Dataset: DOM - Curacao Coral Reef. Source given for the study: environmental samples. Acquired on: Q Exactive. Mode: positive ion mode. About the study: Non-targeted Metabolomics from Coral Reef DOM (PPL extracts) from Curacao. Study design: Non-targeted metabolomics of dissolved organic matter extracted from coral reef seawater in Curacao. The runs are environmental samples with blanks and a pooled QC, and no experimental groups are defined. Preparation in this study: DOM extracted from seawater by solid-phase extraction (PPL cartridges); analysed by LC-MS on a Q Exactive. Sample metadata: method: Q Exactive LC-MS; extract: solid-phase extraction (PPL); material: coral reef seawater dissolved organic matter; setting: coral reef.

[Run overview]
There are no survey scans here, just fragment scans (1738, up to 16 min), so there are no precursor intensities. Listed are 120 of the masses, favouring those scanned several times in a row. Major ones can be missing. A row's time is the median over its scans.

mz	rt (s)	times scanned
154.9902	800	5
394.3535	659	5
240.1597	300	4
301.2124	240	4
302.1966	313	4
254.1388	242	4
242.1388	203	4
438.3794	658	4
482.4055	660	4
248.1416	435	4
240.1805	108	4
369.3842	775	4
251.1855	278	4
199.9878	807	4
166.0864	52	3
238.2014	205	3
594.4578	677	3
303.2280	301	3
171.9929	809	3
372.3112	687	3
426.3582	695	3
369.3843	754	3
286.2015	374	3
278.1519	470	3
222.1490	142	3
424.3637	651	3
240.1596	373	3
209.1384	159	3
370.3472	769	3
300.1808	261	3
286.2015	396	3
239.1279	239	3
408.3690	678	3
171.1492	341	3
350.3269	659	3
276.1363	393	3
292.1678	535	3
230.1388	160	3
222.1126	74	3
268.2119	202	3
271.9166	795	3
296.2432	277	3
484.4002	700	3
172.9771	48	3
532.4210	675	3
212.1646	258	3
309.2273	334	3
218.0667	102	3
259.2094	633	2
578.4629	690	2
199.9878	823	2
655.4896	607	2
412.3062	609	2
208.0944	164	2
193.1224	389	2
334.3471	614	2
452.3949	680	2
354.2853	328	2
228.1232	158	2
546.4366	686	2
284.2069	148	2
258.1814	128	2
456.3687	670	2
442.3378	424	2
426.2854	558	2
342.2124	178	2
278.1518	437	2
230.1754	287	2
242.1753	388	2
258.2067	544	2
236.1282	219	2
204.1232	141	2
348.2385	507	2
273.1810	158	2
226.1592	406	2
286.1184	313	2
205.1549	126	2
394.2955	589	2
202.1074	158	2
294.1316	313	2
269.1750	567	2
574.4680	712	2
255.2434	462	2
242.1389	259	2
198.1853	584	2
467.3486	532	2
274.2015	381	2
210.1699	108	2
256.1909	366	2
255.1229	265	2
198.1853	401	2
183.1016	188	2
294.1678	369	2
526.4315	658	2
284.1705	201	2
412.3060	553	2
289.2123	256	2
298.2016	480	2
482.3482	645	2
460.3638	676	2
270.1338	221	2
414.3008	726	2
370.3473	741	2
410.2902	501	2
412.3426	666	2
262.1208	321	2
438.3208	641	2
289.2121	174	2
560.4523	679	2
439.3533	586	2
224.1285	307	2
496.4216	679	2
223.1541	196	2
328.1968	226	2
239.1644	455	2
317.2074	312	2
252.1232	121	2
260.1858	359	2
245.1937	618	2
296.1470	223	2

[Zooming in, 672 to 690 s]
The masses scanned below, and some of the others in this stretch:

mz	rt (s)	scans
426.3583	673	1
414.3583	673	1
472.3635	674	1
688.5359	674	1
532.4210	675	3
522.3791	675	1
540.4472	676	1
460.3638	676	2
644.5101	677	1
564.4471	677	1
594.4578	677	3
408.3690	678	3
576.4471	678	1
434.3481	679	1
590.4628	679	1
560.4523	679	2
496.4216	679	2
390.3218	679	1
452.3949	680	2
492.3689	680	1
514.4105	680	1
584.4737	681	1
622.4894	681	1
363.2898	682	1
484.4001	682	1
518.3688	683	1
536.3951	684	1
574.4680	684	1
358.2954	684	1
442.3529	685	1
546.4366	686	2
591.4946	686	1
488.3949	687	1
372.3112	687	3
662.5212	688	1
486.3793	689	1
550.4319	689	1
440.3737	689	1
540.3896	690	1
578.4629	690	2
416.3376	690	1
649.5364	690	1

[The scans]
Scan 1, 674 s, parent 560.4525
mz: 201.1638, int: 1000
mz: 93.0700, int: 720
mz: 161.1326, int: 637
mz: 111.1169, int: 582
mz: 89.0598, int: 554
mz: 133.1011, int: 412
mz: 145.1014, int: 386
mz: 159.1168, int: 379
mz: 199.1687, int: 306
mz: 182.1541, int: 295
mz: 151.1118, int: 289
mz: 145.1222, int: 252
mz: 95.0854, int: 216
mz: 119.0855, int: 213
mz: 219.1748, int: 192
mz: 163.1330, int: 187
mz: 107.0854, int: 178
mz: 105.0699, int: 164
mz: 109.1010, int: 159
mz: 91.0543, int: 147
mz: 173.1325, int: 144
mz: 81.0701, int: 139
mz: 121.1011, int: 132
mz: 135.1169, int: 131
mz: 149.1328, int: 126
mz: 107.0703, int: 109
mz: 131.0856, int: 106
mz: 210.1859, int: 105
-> Precursor ion composition C31H62NO7+; no structure assigned.
Peak assignments:
- 81.0701 C6H9+
- 91.0543 C7H7+
- 93.0700 C7H9+
- 95.0854 C7H11+
- 105.0699 C8H9+
- 107.0703 C4H11O3+
- 107.0854 C8H11+
- 109.1010 C8H13+
- 111.1169 C8H15+
- 119.0855 C9H11+
- 131.0856 C10H11+
- 133.1011 C10H13+
- 135.1169 C10H15+
- 145.1014 C11H13+
- 145.1222 C8H17O2+
- 149.1328 C11H17+
- 151.1118 C10H15O+
- 159.1168 C12H15+
- 161.1326 C12H17+
- 163.1330 C8H19O3+
- 173.1325 C13H17+
- 182.1541 C11H20NO+
- 199.1687 C12H23O2+
- 201.1638 C15H21+
- 210.1859 C13H24NO+
- 219.1748 C15H23O+

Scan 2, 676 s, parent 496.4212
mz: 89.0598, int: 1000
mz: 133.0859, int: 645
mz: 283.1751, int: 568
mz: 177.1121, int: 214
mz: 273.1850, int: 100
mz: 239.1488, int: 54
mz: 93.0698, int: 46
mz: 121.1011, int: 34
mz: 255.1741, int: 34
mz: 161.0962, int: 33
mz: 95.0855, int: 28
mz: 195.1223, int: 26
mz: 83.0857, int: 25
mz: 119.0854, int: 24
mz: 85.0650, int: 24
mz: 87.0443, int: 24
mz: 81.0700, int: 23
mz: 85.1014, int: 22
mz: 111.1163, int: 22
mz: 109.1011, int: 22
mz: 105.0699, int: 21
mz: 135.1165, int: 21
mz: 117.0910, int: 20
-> C26H58NO7+; most likely C26H54O7 as [M+NH4]+. No structure assigned. (p = 0.89).
Peak assignments:
- 93.0698 C7H9+
- 239.1488 C10H23O6+
- 283.1751 C12H27O7+

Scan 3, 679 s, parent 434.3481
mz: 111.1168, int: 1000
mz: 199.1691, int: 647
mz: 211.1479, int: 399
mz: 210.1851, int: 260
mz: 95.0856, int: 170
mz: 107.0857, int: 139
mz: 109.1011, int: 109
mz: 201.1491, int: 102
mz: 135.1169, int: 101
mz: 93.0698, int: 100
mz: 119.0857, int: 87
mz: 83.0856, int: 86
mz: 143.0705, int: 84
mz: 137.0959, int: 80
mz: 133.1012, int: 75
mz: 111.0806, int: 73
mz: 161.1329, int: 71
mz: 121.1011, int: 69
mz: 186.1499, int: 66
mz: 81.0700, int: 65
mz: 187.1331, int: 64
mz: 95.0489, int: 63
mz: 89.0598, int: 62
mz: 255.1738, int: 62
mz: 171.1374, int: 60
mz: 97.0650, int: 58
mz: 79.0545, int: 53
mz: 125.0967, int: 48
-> Composition C23H48NO6+; not identified further. A better scan would help confirm this. (p = 0.90).
Peak assignments:
- 79.0545 C6H7+
- 81.0700 C6H9+
- 83.0856 C6H11+
- 93.0698 C7H9+
- 95.0489 C6H7O+
- 95.0856 C7H11+
- 97.0650 C6H9O+
- 107.0857 C8H11+
- 109.1011 C8H13+
- 111.0806 C7H11O+
- 111.1168 C8H15+
- 119.0857 C9H11+
- 125.0967 C8H13O+
- 133.1012 C10H13+
- 135.1169 C10H15+
- 137.0959 C9H13O+
- 143.0705 C7H11O3+
- 161.1329 C12H17+
- 171.1374 C10H19O2+
- 187.1331 C10H19O3+
- 199.1691 C12H23O2+
- 201.1491 C11H21O3+
- 210.1851 C13H24NO+
- 211.1479 C16H19+

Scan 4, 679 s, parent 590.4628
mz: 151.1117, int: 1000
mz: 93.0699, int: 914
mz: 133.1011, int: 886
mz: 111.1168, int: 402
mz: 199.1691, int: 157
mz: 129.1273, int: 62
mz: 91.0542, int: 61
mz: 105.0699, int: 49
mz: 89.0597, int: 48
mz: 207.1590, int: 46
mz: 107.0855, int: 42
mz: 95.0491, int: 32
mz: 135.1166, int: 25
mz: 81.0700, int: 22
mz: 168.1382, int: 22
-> Candidate ion formulas, none certain: C32H64NO8+ 0.86. Top candidate: [M+NH4]+ of C32H60O8. If C32H64NO8+: assigned product ions: 207.1590 C10H23O4+, 199.1691 C12H23O2+, 151.1117 C10H15O+, 133.1011 C10H13+, 129.1273 C8H17O+, 111.1168 C8H15+, 107.0855 C8H11+, 105.0699 C8H9+, 93.0699 C7H9+, 91.0542 C7H7+.

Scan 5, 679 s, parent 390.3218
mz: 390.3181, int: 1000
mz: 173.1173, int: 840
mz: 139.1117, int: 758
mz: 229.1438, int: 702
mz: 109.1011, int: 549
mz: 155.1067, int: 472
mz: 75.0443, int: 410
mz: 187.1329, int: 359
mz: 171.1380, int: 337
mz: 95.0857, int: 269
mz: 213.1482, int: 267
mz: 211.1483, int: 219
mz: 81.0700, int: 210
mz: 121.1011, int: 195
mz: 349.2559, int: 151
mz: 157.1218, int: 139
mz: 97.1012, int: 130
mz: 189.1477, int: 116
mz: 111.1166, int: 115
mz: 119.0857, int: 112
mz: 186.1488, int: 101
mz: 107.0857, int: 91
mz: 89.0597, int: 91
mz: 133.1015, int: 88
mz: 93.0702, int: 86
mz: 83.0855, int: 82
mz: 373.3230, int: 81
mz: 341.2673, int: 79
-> Tentative composition C21H44NO5+. (p = 0.67).
Peak assignments:
- 75.0443 C3H7O2+
- 81.0700 C6H9+
- 83.0855 C6H11+
- 93.0702 C7H9+
- 95.0857 C7H11+
- 97.1012 C7H13+
- 107.0857 C8H11+
- 109.1011 C8H13+
- 111.1166 C8H15+
- 119.0857 C9H11+
- 133.1015 C10H13+
- 139.1117 C9H15O+
- 155.1067 C9H15O2+
- 157.1218 C9H17O2+
- 171.1380 C10H19O2+
- 173.1173 C9H17O3+
- 186.1488 C10H20NO2+
- 187.1329 C10H19O3+
- 189.1477 C10H21O3+
- 211.1483 C16H19+
- 213.1482 C12H21O3+
- 341.2673 C20H37O4+
- 390.3181 C21H44NO5+ (precursor)

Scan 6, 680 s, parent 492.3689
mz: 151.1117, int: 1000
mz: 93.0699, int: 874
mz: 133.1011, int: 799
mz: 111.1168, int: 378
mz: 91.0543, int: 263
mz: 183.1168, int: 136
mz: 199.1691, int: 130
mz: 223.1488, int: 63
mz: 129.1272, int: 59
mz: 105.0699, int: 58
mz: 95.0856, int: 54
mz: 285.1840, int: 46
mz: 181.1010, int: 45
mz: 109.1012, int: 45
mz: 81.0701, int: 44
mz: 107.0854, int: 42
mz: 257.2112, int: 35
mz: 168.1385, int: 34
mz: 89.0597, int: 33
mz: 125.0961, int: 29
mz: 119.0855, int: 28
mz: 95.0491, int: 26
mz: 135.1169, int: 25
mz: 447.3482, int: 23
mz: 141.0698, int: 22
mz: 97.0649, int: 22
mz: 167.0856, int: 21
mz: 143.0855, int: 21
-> Composition C29H50NO5+; not identified further. (p = 0.98).
Peak assignments:
- 81.0701 C6H9+
- 91.0543 C7H7+
- 93.0699 C7H9+
- 95.0856 C7H11+
- 105.0699 C8H9+
- 107.0854 C8H11+
- 109.1012 C8H13+
- 111.1168 C8H15+
- 129.1272 C8H17O+
- 133.1011 C10H13+
- 151.1117 C10H15O+
- 181.1010 C14H13+
- 183.1168 C14H15+
- 199.1691 C12H23O2+
- 223.1488 C17H19+

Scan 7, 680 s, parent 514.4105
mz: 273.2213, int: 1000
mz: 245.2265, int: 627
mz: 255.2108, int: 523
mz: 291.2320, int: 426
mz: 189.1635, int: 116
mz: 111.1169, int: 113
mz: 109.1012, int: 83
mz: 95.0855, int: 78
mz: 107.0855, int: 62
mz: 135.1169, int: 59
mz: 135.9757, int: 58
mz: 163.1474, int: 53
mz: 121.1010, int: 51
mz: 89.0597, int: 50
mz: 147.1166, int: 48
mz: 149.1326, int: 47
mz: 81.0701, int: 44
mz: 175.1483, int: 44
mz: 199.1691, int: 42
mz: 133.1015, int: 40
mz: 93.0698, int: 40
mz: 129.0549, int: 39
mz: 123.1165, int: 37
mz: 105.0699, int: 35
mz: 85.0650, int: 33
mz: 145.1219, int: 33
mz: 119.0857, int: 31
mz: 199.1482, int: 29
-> Tentative composition C29H56NO6+. (p = 0.58).
Peak assignments:
- 81.0701 C6H9+
- 95.0855 C7H11+
- 107.0855 C8H11+
- 109.1012 C8H13+
- 111.1169 C8H15+
- 133.1015 C10H13+
- 135.1169 C10H15+
- 147.1166 C11H15+
- 149.1326 C11H17+
- 163.1474 C12H19+
- 175.1483 C13H19+
- 189.1635 C14H21+
- 199.1691 C12H23O2+
- 245.2265 C18H29+
- 255.2108 C19H27+
- 273.2213 C19H29O+

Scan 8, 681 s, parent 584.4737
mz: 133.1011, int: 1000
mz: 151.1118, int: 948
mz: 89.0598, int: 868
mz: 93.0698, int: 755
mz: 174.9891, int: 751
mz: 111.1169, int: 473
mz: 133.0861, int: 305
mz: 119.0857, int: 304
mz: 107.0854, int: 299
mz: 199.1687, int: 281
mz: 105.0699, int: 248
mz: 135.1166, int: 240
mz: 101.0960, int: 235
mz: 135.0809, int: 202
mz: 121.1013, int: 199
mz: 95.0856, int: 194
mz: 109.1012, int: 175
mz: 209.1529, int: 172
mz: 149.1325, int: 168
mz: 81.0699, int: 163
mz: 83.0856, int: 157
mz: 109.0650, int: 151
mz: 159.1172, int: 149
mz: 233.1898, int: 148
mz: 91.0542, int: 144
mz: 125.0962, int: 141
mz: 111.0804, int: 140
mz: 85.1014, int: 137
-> C30H66NO9+; most likely C30H62O9 as [M+NH4]+. No structure assigned. (p = 0.83). Class: Organooxygen compounds. A better scan would help confirm this.
Peak assignments:
- 81.0699 C6H9+
- 83.0856 C6H11+
- 85.1014 C6H13+
- 89.0598 C4H9O2+
- 91.0542 C7H7+
- 93.0698 C7H9+
- 95.0856 C7H11+
- 101.0960 C6H13O+
- 105.0699 C8H9+
- 107.0854 C8H11+
- 109.0650 C7H9O+
- 109.1012 C8H13+
- 111.0804 C7H11O+
- 111.1169 C8H15+
- 119.0857 C9H11+
- 125.0962 C8H13O+
- 133.0861 C6H13O3+
- 133.1011 C10H13+
- 135.0809 C9H11O+
- 135.1166 C10H15+
- 149.1325 C11H17+
- 151.1118 C10H15O+
- 159.1172 C12H15+
- 199.1687 C12H23O2+
- 209.1529 C13H21O2+
- 233.1898 C16H25O+

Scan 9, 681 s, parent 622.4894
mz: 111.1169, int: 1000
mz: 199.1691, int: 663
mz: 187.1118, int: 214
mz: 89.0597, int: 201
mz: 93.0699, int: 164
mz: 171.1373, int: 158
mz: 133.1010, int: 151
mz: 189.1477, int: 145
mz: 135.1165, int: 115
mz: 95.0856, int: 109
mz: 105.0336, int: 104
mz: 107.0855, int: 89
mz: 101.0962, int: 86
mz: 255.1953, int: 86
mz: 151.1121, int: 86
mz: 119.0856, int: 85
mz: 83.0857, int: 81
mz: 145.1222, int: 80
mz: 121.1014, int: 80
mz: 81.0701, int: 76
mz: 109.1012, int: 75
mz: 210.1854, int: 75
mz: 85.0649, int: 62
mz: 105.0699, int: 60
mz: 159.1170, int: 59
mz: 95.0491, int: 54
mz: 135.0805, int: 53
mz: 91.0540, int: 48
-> Candidate ion formulas, none certain: C33H68NO9+ 0.71. Top candidate: [M+NH4]+ of C33H64O9. If C33H68NO9+: assigned product ions: 255.1953 C15H27O3+, 210.1854 C13H24NO+, 199.1691 C12H23O2+, 189.1477 C10H21O3+, 187.1118 C13H15O+, 171.1373 C10H19O2+, 159.1170 C12H15+, 151.1121 C10H15O+, 145.1222 C8H17O2+, 135.1165 C10H15+, 135.0805 C9H11O+, 133.1010 C10H13+, 119.0856 C9H11+, 111.1169 C8H15+, 109.1012 C8H13+, 107.0855 C8H11+, 105.0699 C8H9+, 105.0336 C7H5O+, 101.0962 C6H13O+, 95.0856 C7H11+, 95.0491 C6H7O+, 93.0699 C7H9+, 91.0540 C7H7+, 85.0649 C5H9O+, 83.0857 C6H11+, 81.0701 C6H9+.

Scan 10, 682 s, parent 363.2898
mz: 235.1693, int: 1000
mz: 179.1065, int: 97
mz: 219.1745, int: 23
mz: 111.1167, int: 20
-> Tentative composition C23H39O3+. (p = 0.87).
Peak assignments:
- 179.1065 C11H15O2+
- 235.1693 C15H23O2+

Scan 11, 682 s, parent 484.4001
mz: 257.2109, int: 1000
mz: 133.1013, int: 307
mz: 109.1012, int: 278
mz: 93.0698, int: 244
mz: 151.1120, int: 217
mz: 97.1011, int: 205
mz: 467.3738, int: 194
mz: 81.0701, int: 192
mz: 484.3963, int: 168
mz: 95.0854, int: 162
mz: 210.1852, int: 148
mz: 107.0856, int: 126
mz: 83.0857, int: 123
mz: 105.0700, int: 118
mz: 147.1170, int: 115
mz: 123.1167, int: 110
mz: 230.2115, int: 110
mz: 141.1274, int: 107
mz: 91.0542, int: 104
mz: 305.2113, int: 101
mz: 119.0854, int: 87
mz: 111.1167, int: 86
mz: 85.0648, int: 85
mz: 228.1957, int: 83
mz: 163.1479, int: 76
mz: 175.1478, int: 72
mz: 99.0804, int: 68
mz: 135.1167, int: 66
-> Tentative composition C28H54NO5+. (p = 0.84).
Peak assignments:
- 81.0701 C6H9+
- 83.0857 C6H11+
- 85.0648 C5H9O+
- 91.0542 C7H7+
- 93.0698 C7H9+
- 95.0854 C7H11+
- 97.1011 C7H13+
- 99.0804 C6H11O+
- 105.0700 C8H9+
- 107.0856 C8H11+
- 109.1012 C8H13+
- 111.1167 C8H15+
- 119.0854 C9H11+
- 123.1167 C9H15+
- 133.1013 C10H13+
- 135.1167 C10H15+
- 141.1274 C9H17O+
- 147.1170 C11H15+
- 151.1120 C10H15O+
- 163.1479 C12H19+
- 175.1478 C13H19+
- 210.1852 C13H24NO+
- 228.1957 C13H26NO2+
- 230.2115 C13H28NO2+
- 257.2109 C15H29O3+
- 467.3738 C28H51O5+ (loss of NH3)
- 484.3963 C28H54NO5+ (precursor)

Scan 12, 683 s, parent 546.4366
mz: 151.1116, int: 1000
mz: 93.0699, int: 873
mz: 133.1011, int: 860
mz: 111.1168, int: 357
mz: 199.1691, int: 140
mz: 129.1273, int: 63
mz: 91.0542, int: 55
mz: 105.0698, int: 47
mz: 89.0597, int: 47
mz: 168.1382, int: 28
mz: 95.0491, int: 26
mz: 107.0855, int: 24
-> Tentative composition C30H60NO7+. (p = 0.64).
Peak assignments:
- 91.0542 C7H7+
- 93.0699 C7H9+
- 105.0698 C8H9+
- 111.1168 C8H15+
- 129.1273 C8H17O+
- 133.1011 C10H13+
- 151.1116 C10H15O+
- 199.1691 C12H23O2+

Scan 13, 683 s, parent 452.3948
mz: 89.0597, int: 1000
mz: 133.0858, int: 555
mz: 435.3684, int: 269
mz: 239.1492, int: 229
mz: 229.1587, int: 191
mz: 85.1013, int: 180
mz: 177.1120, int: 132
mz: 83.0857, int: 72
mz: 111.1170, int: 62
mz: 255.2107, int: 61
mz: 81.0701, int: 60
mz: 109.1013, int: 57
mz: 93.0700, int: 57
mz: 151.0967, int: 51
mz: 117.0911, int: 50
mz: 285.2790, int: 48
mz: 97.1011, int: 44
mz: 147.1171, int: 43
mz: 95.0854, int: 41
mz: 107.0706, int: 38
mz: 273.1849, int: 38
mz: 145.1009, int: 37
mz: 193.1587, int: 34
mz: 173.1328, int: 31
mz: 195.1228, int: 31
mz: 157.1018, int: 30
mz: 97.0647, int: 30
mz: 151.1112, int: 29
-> [M+NH4]+ of C24H50O6; a weak lead is CCCCCCCCCCCCCCOCCOCCOCCOCCOCCO or something close to it. (p = 0.52). Class: Organooxygen compounds.
Peak assignments:
- 81.0701 C6H9+
- 83.0857 C6H11+
- 85.1013 C6H13+
- 93.0700 C7H9+
- 95.0854 C7H11+
- 97.1011 C7H13+
- 109.1013 C8H13+
- 111.1170 C8H15+
- 117.0911 C6H13O2+
- 147.1171 C11H15+
- 151.0967 C6H15O4+
- 239.1492 C10H23O6+
- 435.3684 C24H51O6+ (loss of NH3)
Structure candidates for C24H50O6 [M+NH4]+, most likely first:
- 22% CCCCCCCCCCCCCCOCCOCCOCCOCCOCCO
- 78% something else

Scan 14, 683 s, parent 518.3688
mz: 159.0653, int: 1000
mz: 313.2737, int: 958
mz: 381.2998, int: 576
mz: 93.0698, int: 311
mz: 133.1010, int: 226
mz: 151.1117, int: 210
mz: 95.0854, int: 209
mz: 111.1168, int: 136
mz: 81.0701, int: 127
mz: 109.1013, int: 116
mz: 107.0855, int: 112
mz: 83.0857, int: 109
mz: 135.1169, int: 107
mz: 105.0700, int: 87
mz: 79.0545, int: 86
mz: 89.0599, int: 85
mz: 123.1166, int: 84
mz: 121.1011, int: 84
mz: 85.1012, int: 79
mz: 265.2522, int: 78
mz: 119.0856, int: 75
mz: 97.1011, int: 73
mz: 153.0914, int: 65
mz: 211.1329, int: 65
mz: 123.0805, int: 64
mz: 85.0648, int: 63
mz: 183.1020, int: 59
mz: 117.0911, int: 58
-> Tentative composition C27H52NO8+. (p = 0.57).
Peak assignments:
- 79.0545 C6H7+
- 81.0701 C6H9+
- 83.0857 C6H11+
- 85.0648 C5H9O+
- 85.1012 C6H13+
- 93.0698 C7H9+
- 95.0854 C7H11+
- 97.1011 C7H13+
- 105.0700 C8H9+
- 107.0855 C8H11+
- 109.1013 C8H13+
- 111.1168 C8H15+
- 117.0911 C6H13O2+
- 119.0856 C9H11+
- 123.0805 C8H11O+
- 123.1166 C9H15+
- 133.1010 C10H13+
- 135.1169 C10H15+
- 151.1117 C10H15O+
- 153.0914 C9H13O2+
- 159.0653 C7H11O4+
- 183.1020 C10H15O3+
- 211.1329 C12H19O3+
- 265.2522 C18H33O+
- 313.2737 C19H37O3+
- 381.2998 C23H41O4+
Structure candidates for C27H48O8 [M+NH4]+, most likely first:
- 14% 2,3-diacetyloxypropyl 9-acetyloxyoctadecanoate, CCCCCCCCCC(CCCCCCCC(=O)OCC(COC(C)=O)OC(C)=O)OC(C)=O
- 11% 2,3-diacetyloxypropyl 12-acetyloxyoctadecanoate, CCCCCCC(CCCCCCCCCCC(=O)OCC(COC(C)=O)OC(C)=O)OC(C)=O
- 8% 2,3-diacetyloxypropyl 10-acetyloxyoctadecanoate, CCCCCCCCC(CCCCCCCCC(=O)OCC(COC(C)=O)OC(C)=O)OC(C)=O
- 6% 1,3-diacetyloxypropan-2-yl 9-acetyloxyoctadecanoate, CCCCCCCCCC(CCCCCCCC(=O)OC(COC(C)=O)COC(C)=O)OC(C)=O
- 4% 2,3-diacetyloxypropyl 3-acetyloxyoctadecanoate, CCCCCCCCCCCCCCCC(CC(=O)OCC(COC(C)=O)OC(C)=O)OC(C)=O
- 57% something else

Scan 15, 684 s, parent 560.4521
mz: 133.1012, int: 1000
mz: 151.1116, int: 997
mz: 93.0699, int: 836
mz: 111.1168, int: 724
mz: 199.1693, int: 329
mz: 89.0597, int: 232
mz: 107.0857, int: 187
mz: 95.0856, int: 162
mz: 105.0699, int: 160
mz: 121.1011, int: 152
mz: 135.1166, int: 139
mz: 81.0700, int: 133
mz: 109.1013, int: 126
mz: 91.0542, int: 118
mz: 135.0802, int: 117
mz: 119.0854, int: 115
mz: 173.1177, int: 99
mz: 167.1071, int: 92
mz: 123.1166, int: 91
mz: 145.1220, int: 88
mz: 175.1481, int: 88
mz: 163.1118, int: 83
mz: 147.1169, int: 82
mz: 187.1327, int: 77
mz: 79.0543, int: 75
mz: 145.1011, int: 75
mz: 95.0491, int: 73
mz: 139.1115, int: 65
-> The ion is best explained as C31H62NO7+.
Peak assignments:
- 79.0543 C6H7+
- 81.0700 C6H9+
- 91.0542 C7H7+
- 93.0699 C7H9+
- 95.0491 C6H7O+
- 95.0856 C7H11+
- 105.0699 C8H9+
- 107.0857 C8H11+
- 109.1013 C8H13+
- 111.1168 C8H15+
- 119.0854 C9H11+
- 123.1166 C9H15+
- 133.1012 C10H13+
- 135.0802 C9H11O+
- 135.1166 C10H15+
- 139.1115 C9H15O+
- 145.1011 C11H13+
- 145.1220 C8H17O2+
- 147.1169 C11H15+
- 151.1116 C10H15O+
- 163.1118 C11H15O+
- 167.1071 C10H15O2+
- 173.1177 C9H17O3+
- 175.1481 C13H19+
- 187.1327 C10H19O3+
- 199.1693 C12H23O2+

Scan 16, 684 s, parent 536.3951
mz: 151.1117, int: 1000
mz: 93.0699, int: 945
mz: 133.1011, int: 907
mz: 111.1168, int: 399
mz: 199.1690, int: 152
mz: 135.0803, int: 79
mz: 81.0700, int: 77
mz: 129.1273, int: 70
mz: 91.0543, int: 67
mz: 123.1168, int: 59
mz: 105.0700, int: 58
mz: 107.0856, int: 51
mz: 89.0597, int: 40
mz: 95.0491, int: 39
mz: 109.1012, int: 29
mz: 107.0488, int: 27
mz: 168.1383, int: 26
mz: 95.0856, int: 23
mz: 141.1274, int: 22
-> Tentative composition C31H54NO6+. (p = 0.84).
Peak assignments:
- 81.0700 C6H9+
- 91.0543 C7H7+
- 93.0699 C7H9+
- 105.0700 C8H9+
- 107.0856 C8H11+
- 111.1168 C8H15+
- 123.1168 C9H15+
- 129.1273 C8H17O+
- 133.1011 C10H13+
- 135.0803 C9H11O+
- 151.1117 C10H15O+
- 199.1690 C12H23O2+

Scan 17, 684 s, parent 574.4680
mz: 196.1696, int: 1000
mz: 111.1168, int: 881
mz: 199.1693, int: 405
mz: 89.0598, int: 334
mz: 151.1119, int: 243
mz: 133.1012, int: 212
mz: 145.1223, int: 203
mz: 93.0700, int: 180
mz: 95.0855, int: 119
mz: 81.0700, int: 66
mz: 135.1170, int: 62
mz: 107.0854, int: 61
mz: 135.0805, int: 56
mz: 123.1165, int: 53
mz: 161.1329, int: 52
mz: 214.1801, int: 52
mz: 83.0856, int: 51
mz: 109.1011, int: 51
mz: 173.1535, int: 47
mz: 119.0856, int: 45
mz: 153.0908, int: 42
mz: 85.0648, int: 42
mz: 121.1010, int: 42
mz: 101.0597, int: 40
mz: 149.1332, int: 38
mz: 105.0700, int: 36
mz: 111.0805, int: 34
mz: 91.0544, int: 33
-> Level 4: C32H64NO7+.
Peak assignments:
- 81.0700 C6H9+
- 83.0856 C6H11+
- 85.0648 C5H9O+
- 93.0700 C7H9+
- 95.0855 C7H11+
- 107.0854 C8H11+
- 109.1011 C8H13+
- 111.1168 C8H15+
- 119.0856 C9H11+
- 123.1165 C9H15+
- 133.1012 C10H13+
- 135.0805 C9H11O+
- 135.1170 C10H15+
- 145.1223 C8H17O2+
- 151.1119 C10H15O+
- 153.0908 C9H13O2+
- 161.1329 C12H17+
- 173.1535 C10H21O2+
- 196.1696 C12H22NO+
- 199.1693 C12H23O2+
- 214.1801 C12H24NO2+

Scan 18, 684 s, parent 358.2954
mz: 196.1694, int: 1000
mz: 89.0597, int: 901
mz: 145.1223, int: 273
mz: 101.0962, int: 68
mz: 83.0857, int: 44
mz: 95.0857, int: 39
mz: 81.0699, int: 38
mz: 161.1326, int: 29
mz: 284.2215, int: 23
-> Tentative composition C20H40NO4+. (p = 0.86).
Peak assignments:
- 83.0857 C6H11+
- 101.0962 C6H13O+
- 145.1223 C8H17O2+
- 196.1694 C12H22NO+

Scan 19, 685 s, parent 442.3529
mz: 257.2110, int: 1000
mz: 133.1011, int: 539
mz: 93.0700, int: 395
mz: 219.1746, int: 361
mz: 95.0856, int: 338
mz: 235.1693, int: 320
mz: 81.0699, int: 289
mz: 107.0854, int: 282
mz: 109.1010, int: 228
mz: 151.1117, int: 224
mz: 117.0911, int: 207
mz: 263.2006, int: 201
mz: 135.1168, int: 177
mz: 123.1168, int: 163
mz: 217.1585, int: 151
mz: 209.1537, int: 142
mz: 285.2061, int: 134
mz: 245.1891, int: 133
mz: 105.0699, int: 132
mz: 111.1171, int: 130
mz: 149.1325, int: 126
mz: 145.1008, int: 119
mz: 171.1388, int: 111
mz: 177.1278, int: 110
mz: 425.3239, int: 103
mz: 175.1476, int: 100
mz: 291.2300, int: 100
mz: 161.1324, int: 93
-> Composition C25H48NO5+; not identified further. (p = 0.97).
Peak assignments:
- 81.0699 C6H9+
- 93.0700 C7H9+
- 95.0856 C7H11+
- 105.0699 C8H9+
- 107.0854 C8H11+
- 109.1010 C8H13+
- 111.1171 C8H15+
- 117.0911 C6H13O2+
- 123.1168 C9H15+
- 133.1011 C10H13+
- 135.1168 C10H15+
- 145.1008 C11H13+
- 149.1325 C11H17+
- 151.1117 C10H15O+
- 161.1324 C12H17+
- 171.1388 C10H19O2+
- 175.1476 C13H19+
- 177.1278 C12H17O+
- 209.1537 C13H21O2+
- 217.1585 C15H21O+
- 219.1746 C15H23O+
- 235.1693 C15H23O2+
- 257.2110 C15H29O3+
- 285.2061 C16H29O4+

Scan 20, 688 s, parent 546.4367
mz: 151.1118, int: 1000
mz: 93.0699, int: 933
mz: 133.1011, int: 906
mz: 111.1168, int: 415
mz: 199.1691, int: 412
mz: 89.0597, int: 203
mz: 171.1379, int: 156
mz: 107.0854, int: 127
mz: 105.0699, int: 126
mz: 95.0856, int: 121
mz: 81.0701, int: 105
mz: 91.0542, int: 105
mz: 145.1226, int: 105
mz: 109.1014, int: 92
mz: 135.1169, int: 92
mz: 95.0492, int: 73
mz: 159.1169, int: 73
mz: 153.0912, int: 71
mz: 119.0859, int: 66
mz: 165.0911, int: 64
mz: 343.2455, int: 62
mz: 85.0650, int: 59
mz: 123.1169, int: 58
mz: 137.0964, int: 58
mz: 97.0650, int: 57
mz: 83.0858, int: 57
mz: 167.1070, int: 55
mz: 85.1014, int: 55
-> Tentative composition C30H60NO7+. (p = 0.64).
Peak assignments:
- 81.0701 C6H9+
- 83.0858 C6H11+
- 85.0650 C5H9O+
- 85.1014 C6H13+
- 91.0542 C7H7+
- 93.0699 C7H9+
- 95.0492 C6H7O+
- 95.0856 C7H11+
- 97.0650 C6H9O+
- 105.0699 C8H9+
- 107.0854 C8H11+
- 109.1014 C8H13+
- 111.1168 C8H15+
- 119.0859 C9H11+
- 123.1169 C9H15+
- 133.1011 C10H13+
- 135.1169 C10H15+
- 137.0964 C9H13O+
- 145.1226 C8H17O2+
- 151.1118 C10H15O+
- 153.0912 C9H13O2+
- 159.1169 C12H15+
- 165.0911 C10H13O2+
- 167.1070 C10H15O2+
- 171.1379 C10H19O2+
- 199.1691 C12H23O2+

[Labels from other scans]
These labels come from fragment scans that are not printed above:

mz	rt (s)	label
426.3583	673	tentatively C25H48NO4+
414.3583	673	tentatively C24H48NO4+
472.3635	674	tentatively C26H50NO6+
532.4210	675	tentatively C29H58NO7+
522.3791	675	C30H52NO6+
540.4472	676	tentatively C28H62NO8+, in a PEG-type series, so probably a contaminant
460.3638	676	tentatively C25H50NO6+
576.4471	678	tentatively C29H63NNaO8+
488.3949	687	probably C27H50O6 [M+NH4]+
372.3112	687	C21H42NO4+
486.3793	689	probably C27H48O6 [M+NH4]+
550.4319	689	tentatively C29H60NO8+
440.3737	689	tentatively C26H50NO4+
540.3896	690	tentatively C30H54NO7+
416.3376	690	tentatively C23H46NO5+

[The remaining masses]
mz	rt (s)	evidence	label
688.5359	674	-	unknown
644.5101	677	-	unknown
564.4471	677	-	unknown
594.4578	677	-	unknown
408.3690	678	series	likely an ethoxylated polymer, in a series with steps of C2H4O
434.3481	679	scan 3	probably C23H48NO6+
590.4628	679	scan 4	unknown
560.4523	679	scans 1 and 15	C31H62NO7+
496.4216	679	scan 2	probably C26H54O7 [M+NH4]+, in a PEG-type series, so probably a contaminant
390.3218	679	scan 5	tentatively C21H44NO5+
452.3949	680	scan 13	tentatively CCCCCCCCCCCCCCOCCOCCOCCOCCOCCO or an isomer, C24H50O6 [M+NH4]+, usually a lab contaminant
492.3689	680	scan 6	C29H50NO5+
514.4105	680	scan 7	tentatively C29H56NO6+
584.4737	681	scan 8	probably C30H62O9 [M+NH4]+, in a PEG-type series, so probably a contaminant
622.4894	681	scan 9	unknown
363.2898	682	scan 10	tentatively C23H39O3+
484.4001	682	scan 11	tentatively C28H54NO5+
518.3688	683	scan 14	tentatively C27H52NO8+
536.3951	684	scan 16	tentatively C31H54NO6+
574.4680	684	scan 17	C32H64NO7+
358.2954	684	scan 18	tentatively C20H40NO4+
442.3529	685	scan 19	C25H48NO5+
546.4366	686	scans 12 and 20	tentatively C30H60NO7+
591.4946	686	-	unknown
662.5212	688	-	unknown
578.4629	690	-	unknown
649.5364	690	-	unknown